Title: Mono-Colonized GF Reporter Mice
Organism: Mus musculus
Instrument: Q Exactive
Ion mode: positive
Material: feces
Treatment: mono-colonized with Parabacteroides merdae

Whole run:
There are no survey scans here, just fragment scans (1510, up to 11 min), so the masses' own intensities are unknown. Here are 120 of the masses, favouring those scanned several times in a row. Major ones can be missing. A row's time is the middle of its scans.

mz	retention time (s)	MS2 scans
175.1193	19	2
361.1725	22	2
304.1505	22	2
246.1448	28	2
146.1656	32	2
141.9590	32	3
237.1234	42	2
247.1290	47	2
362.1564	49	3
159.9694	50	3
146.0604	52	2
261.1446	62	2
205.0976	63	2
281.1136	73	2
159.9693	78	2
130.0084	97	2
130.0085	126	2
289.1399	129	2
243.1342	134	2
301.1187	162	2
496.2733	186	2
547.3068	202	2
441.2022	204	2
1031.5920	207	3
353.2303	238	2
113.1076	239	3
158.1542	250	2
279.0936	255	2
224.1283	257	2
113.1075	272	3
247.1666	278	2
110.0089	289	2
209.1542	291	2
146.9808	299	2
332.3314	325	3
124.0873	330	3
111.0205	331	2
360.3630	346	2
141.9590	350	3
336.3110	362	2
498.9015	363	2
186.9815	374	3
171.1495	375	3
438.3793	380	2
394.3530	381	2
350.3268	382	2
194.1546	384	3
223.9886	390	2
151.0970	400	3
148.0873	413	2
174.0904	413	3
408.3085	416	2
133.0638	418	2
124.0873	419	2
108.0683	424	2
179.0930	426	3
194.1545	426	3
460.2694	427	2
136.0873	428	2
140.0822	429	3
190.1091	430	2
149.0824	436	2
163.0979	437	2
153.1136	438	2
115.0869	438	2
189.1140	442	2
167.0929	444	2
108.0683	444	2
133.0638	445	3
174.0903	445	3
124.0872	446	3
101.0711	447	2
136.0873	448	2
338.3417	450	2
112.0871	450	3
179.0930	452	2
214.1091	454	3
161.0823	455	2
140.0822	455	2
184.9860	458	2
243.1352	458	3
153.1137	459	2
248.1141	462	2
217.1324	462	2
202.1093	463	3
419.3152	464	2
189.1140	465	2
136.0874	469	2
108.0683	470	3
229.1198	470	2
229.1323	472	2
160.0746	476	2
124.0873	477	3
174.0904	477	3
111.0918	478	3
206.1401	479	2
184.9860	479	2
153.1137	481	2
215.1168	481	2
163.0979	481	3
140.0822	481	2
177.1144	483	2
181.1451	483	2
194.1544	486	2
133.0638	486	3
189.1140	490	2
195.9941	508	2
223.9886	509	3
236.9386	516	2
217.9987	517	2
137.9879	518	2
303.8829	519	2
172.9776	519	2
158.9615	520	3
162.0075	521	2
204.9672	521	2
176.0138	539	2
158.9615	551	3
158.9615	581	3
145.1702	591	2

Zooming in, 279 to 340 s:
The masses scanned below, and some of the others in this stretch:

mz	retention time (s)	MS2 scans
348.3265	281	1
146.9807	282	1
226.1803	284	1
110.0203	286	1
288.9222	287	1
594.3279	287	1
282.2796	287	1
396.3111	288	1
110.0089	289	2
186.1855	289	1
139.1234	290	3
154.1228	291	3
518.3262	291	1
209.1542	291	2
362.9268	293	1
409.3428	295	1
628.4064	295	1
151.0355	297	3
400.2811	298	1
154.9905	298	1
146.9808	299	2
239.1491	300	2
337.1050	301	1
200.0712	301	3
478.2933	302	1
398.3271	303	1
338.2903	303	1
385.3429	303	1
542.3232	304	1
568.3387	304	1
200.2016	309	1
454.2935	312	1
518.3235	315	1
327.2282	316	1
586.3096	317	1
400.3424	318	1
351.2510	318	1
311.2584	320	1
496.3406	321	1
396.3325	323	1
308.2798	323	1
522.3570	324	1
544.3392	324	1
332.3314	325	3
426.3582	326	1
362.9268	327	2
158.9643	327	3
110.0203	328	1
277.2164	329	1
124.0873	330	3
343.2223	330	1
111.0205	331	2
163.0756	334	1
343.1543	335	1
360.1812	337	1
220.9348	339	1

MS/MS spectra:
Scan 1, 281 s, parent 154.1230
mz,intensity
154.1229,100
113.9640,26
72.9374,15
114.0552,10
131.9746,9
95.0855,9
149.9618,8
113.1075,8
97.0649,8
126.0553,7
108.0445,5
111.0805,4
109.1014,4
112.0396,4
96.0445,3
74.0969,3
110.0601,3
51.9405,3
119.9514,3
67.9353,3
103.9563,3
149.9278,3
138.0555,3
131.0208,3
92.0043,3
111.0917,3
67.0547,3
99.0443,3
Ion formula probably C9H16NO+.

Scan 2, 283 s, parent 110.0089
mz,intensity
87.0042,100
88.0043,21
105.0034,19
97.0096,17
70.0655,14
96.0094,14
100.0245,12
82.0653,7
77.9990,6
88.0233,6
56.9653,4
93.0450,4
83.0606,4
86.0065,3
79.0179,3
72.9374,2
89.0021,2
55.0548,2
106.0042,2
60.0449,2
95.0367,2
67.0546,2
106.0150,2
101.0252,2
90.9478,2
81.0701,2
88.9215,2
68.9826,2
Likely magnesium adduct ion: MgC3H4NO2+. Confidence 0.94.

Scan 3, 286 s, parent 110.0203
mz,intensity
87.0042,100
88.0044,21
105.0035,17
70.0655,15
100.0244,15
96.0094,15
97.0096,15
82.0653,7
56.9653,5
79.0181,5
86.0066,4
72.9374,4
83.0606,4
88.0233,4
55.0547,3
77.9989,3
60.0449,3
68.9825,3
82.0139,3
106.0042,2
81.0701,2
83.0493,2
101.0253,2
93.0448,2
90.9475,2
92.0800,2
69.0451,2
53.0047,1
Likely inorganic or metal-containing ion. Confidence 0.91.

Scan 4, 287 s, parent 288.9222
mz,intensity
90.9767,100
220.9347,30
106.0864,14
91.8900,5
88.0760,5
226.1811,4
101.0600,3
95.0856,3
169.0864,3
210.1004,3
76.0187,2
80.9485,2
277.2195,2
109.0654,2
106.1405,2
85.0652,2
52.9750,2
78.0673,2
Likely inorganic or metal-containing ion. A better scan would help confirm this. Confidence 0.78.

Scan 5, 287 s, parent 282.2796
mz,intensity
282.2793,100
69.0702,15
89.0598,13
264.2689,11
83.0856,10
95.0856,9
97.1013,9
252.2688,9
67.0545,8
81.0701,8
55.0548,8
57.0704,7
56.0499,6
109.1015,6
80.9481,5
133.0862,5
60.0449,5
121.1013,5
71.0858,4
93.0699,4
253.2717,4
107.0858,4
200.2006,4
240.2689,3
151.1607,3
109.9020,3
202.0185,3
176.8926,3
Tentatively 3-aminooctadec-4-ene-1,2-diol, CCCCCCCCCCCCCC=CC(N)C(O)CO or a related isomer (C18H37NO2, [M+H-H2O]+). Confidence 0.51.
Assigned peaks: 55.0548 C4H7+; 56.0499 C3H6N+; 57.0704 C4H9+; 60.0449 C2H6NO+; 67.0545 C5H7+; 69.0702 C5H9+; 71.0858 C5H11+; 81.0701 C6H9+; 83.0856 C6H11+; 93.0699 C7H9+; 95.0856 C7H11+; 97.1013 C7H13+; 107.0858 C8H11+; 109.1015 C8H13+; 121.1013 C9H13+; 200.2006 C12H26NO+ (C6H10 lost); 240.2689 C16H34N+ (C2H2O lost); 252.2688 C17H34N+ (CH2O lost); 264.2689 C18H34N+ (H2O lost); 282.2793 C18H36NO+ precursor

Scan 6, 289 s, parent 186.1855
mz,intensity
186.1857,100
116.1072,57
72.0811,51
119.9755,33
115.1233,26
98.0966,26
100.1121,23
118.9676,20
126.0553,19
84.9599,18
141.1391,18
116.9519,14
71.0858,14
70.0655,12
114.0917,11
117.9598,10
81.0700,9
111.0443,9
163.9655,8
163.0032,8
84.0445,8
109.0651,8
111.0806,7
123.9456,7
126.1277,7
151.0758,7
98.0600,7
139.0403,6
Ion C11H24NO+, likely [M+H]+ of C11H23NO; structure open.

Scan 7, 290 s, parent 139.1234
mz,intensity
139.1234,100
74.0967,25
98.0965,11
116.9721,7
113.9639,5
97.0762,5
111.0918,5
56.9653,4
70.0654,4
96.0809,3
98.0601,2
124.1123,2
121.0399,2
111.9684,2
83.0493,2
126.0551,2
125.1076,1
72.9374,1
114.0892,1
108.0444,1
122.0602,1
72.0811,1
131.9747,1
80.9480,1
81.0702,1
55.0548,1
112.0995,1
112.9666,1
Ion formula probably C8H15N2+. The call may need more than this one scan. Confidence 0.73.
Assigned peaks: 70.0654 C4H8N+ (C4H7N lost); 72.0811 C4H10N+ (C4H5N lost); 74.0967 C4H12N+ (C4H3N lost); 96.0809 C6H10N+ (C2H5N lost); 97.0762 C5H9N2+ (C3H6 lost); 98.0965 C6H12N+ (C2H3N lost); 111.0918 C6H11N2+ (C2H4 lost); 125.1076 C7H13N2+ (CH2 lost); 139.1234 C8H15N2+ precursor

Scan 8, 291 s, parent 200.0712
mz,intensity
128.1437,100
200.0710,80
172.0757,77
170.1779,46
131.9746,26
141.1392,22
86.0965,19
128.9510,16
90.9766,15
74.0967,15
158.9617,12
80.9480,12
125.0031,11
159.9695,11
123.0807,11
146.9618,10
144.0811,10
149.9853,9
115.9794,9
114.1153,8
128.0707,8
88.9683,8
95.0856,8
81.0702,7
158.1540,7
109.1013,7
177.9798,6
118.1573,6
Ion formula probably C12H10NO2+. The call may need more than this one scan. Much of the strong signal is not assigned to this ion.

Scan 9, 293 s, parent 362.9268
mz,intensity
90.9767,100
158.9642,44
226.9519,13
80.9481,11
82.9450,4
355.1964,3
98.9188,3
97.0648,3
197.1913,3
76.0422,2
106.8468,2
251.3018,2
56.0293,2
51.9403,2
Likely salt cluster ion. Confidence 0.80.

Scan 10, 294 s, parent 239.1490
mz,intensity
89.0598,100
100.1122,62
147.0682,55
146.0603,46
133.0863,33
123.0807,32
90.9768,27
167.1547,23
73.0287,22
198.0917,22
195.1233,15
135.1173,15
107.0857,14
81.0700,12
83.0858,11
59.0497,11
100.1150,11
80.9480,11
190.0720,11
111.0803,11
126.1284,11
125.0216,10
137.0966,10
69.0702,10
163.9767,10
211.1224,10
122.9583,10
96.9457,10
[M+H]+ of C10H22O6, probably pentaethylene glycol, OCCOCCOCCOCCOCCO.

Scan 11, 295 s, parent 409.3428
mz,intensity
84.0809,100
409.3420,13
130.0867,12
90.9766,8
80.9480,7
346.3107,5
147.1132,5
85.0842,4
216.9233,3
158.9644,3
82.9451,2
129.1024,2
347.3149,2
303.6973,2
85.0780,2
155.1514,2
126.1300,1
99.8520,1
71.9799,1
Tentatively the lipid FA 18:2 amide of lysine (C24H44N2O3, [M+H]+). A better scan would help confirm this. Confidence 0.69.
Assigned peaks: 84.0809 C5H10N+; 130.0867 C6H12NO2+; 147.1132 C6H15N2O2+; 346.3107 C23H40NO+ (CH5NO2 lost); 409.3420 C24H45N2O3+ precursor

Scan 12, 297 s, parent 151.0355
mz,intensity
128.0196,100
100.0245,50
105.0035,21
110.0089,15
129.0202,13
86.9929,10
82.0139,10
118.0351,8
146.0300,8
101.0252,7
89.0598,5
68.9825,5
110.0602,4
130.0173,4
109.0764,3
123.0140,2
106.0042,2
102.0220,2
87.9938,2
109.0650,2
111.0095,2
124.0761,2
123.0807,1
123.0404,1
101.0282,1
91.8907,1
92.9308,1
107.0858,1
Likely magnesium adduct ion: MgC5H7N2O2+. Confidence 0.79.

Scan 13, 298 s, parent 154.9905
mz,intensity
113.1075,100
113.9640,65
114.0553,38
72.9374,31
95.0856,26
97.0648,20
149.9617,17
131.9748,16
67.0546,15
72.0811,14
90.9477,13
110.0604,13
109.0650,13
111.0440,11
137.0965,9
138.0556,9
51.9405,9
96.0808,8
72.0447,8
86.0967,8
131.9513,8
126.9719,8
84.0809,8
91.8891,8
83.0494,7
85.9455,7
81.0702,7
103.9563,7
Likely inorganic or metal-containing ion. A better scan would help confirm this. Confidence 0.78.

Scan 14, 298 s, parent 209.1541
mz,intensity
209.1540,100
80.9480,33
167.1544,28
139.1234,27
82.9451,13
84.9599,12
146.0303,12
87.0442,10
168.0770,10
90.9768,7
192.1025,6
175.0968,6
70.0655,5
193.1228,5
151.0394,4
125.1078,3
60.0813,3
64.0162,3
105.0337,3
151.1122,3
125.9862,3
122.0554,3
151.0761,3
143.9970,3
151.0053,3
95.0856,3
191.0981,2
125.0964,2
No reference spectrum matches. No confident formula. Small ions: 167.1544 C10H19N2+, 151.1122 C10H15O+, 151.0761 C9H11O2+, 139.1234 C8H15N2+, 125.0964 C8H13O+, 95.0856 C7H11+, 87.0442 C4H7O2+, 60.0813 C3H10N+.

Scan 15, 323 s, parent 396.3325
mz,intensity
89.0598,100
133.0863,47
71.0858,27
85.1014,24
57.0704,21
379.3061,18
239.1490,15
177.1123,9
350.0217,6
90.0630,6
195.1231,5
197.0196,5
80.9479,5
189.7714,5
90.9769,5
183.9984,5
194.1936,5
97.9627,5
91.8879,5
Tentatively 2-[2-[2-[2-(2-decoxyethoxy)ethoxy]ethoxy]ethoxy]ethanol, CCCCCCCCCCOCCOCCOCCOCCOCCO or a related isomer (C20H42O6, [M+NH4]+). Confidence 0.51.
Assigned peaks: 57.0704 C4H9+; 71.0858 C5H11+; 85.1014 C6H13+; 89.0598 C4H9O2+; 133.0863 C6H13O3+; 177.1123 C8H17O4+; 195.1231 C8H19O5+; 239.1490 C10H23O6+; 379.3061 C20H43O6+ (NH3 lost)

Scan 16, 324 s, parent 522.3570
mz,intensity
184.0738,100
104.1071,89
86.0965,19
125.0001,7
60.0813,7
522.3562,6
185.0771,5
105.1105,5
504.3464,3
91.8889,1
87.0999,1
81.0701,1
Fragments are those of a lysophosphatidylcholine. Mass fits LPC 18:1, C26H52NO7P, as [M+H]+.
Assigned peaks: 60.0813 C3H10N+; 86.0965 C5H12N+; 104.1071 C5H14NO+; 125.0001 C2H6O4P+; 184.0738 C5H15NO4P+; 522.3562 C26H53NO7P+ precursor

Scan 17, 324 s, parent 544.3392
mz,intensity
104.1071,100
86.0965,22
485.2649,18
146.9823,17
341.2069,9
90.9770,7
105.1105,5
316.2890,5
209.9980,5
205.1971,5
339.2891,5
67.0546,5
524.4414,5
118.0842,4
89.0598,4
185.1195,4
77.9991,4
Comes out with scan 16, and the two masses fit one molecule, C26H52NO7P, as [M+H]+ there and [M+Na]+ here. Tentatively the lipid LPC 18:1 (C26H52NO7P, [M+Na]+). Confidence 0.66.
Assigned peaks: 67.0546 C5H7+; 86.0965 C5H12N+; 104.1071 C5H14NO+; 146.9823 C2H5NaO4P+; 339.2891 C21H39O3+; 485.2649 C23H43NaO7P+ (C3H9N lost)

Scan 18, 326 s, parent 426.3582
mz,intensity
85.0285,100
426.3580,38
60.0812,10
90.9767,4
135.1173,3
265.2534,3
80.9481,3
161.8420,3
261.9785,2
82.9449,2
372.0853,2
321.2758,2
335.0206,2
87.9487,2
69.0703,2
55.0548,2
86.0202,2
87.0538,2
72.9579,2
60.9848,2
Composition C25H48NO4+; not identified further. Confidence 0.98. Likely class: Fatty Acyls. A better scan would help confirm this.
Assigned peaks: 60.0812 C3H10N+; 85.0285 C4H5O2+; 426.3580 C25H48NO4+ precursor

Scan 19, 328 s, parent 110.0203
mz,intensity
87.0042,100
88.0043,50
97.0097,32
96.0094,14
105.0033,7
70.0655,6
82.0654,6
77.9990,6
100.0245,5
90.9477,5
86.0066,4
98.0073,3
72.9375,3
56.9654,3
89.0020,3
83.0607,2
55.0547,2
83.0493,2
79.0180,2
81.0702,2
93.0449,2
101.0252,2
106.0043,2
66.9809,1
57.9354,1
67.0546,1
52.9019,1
Likely inorganic or metal-containing ion. Confidence 0.91.

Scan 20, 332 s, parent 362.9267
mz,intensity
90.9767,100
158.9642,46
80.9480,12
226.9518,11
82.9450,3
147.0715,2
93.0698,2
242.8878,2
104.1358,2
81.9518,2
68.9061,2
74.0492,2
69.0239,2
Likely salt cluster ion. Confidence 0.94.

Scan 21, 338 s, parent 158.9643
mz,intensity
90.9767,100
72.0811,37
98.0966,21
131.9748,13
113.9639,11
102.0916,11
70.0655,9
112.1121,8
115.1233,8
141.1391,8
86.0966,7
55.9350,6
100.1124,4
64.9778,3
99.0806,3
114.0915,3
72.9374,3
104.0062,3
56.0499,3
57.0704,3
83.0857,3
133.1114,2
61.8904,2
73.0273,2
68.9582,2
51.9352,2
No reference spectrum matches. No confident formula.

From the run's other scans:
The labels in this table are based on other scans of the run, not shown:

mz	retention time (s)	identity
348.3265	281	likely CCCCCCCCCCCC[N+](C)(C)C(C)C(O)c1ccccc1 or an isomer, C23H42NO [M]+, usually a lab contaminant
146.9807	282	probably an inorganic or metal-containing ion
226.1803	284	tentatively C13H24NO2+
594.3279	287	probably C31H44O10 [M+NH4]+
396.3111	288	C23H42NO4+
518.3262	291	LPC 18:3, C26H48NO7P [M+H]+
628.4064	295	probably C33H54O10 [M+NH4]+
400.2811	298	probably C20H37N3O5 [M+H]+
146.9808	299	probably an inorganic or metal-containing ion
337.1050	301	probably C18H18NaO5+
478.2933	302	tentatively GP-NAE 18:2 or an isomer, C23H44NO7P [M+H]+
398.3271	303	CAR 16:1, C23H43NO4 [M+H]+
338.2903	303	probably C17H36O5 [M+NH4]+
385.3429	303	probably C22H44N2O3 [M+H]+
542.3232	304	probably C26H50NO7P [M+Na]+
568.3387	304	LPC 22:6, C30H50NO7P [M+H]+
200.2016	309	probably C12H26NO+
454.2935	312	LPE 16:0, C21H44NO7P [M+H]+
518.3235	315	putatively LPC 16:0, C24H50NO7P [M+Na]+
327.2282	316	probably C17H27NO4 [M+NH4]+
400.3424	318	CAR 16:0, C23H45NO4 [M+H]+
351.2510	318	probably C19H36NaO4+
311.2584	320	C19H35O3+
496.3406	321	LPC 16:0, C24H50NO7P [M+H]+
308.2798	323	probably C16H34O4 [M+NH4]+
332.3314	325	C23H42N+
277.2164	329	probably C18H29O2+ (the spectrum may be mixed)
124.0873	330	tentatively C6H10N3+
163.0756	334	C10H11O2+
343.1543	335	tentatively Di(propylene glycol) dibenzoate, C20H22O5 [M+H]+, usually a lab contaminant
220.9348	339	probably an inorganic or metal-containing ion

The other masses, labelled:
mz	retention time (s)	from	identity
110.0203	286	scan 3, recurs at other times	probably an inorganic or metal-containing ion (perhaps background, or a peak's tail)
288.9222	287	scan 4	probably an inorganic or metal-containing ion
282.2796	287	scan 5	tentatively 3-aminooctadec-4-ene-1,2-diol or an isomer, C18H37NO2 [M+H-H2O]+
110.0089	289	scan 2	probably a magnesium adduct ion
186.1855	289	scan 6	probably C11H23NO [M+H]+
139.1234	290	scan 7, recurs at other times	tentatively C8H15N2+ (perhaps background, or a peak's tail)
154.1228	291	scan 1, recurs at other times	tentatively C9H16NO+ (perhaps background, or a peak's tail)
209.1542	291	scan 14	unassigned
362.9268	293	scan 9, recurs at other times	probably a salt cluster ion (perhaps background, or a peak's tail)
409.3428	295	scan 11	tentatively FA 18:2 amide of lysine, C24H44N2O3 [M+H]+
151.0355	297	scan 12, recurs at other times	probably a magnesium adduct ion (perhaps background, or a peak's tail)
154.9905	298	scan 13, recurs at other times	probably an inorganic or metal-containing ion (perhaps background, or a peak's tail)
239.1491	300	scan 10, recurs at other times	likely pentaethylene glycol, C10H22O6 [M+H]+, usually a lab contaminant (perhaps background, or a peak's tail)
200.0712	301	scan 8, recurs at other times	tentatively C12H10NO2+ (the spectrum may be mixed) (perhaps background, or a peak's tail)
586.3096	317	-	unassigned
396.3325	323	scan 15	tentatively 2-[2-[2-[2-(2-decoxyethoxy)ethoxy]ethoxy]ethoxy]ethanol or an isomer, C20H42O6 [M+NH4]+, usually a lab contaminant
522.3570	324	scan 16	LPC 18:1, C26H52NO7P [M+H]+
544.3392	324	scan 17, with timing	probably [M+Na]+ of the molecule that gives 522.3570 (LPC 18:1)
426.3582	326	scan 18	probably C25H48NO4+
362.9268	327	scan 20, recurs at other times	probably a salt cluster ion (perhaps background, or a peak's tail)
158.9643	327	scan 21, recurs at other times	unassigned (perhaps background, or a peak's tail)
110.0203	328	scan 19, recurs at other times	probably an inorganic or metal-containing ion (perhaps background, or a peak's tail)
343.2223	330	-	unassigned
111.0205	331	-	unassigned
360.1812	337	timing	probably [M+NH4]+ of the molecule that gives 343.1543 (tentatively Di(propylene glycol) dibenzoate), usually a lab contaminant

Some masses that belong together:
- At 324 s, 2 masses probably come from one molecule, LPC 18:1 (C26H52NO7P): 522.3570 [M+H]+ and 544.3392 [M+Na]+.
- At 335 s, 2 masses probably come from one molecule, tentatively Di(propylene glycol) dibenzoate (C20H22O5), usually a lab contaminant: 343.1543 [M+H]+ and 360.1812 [M+NH4]+.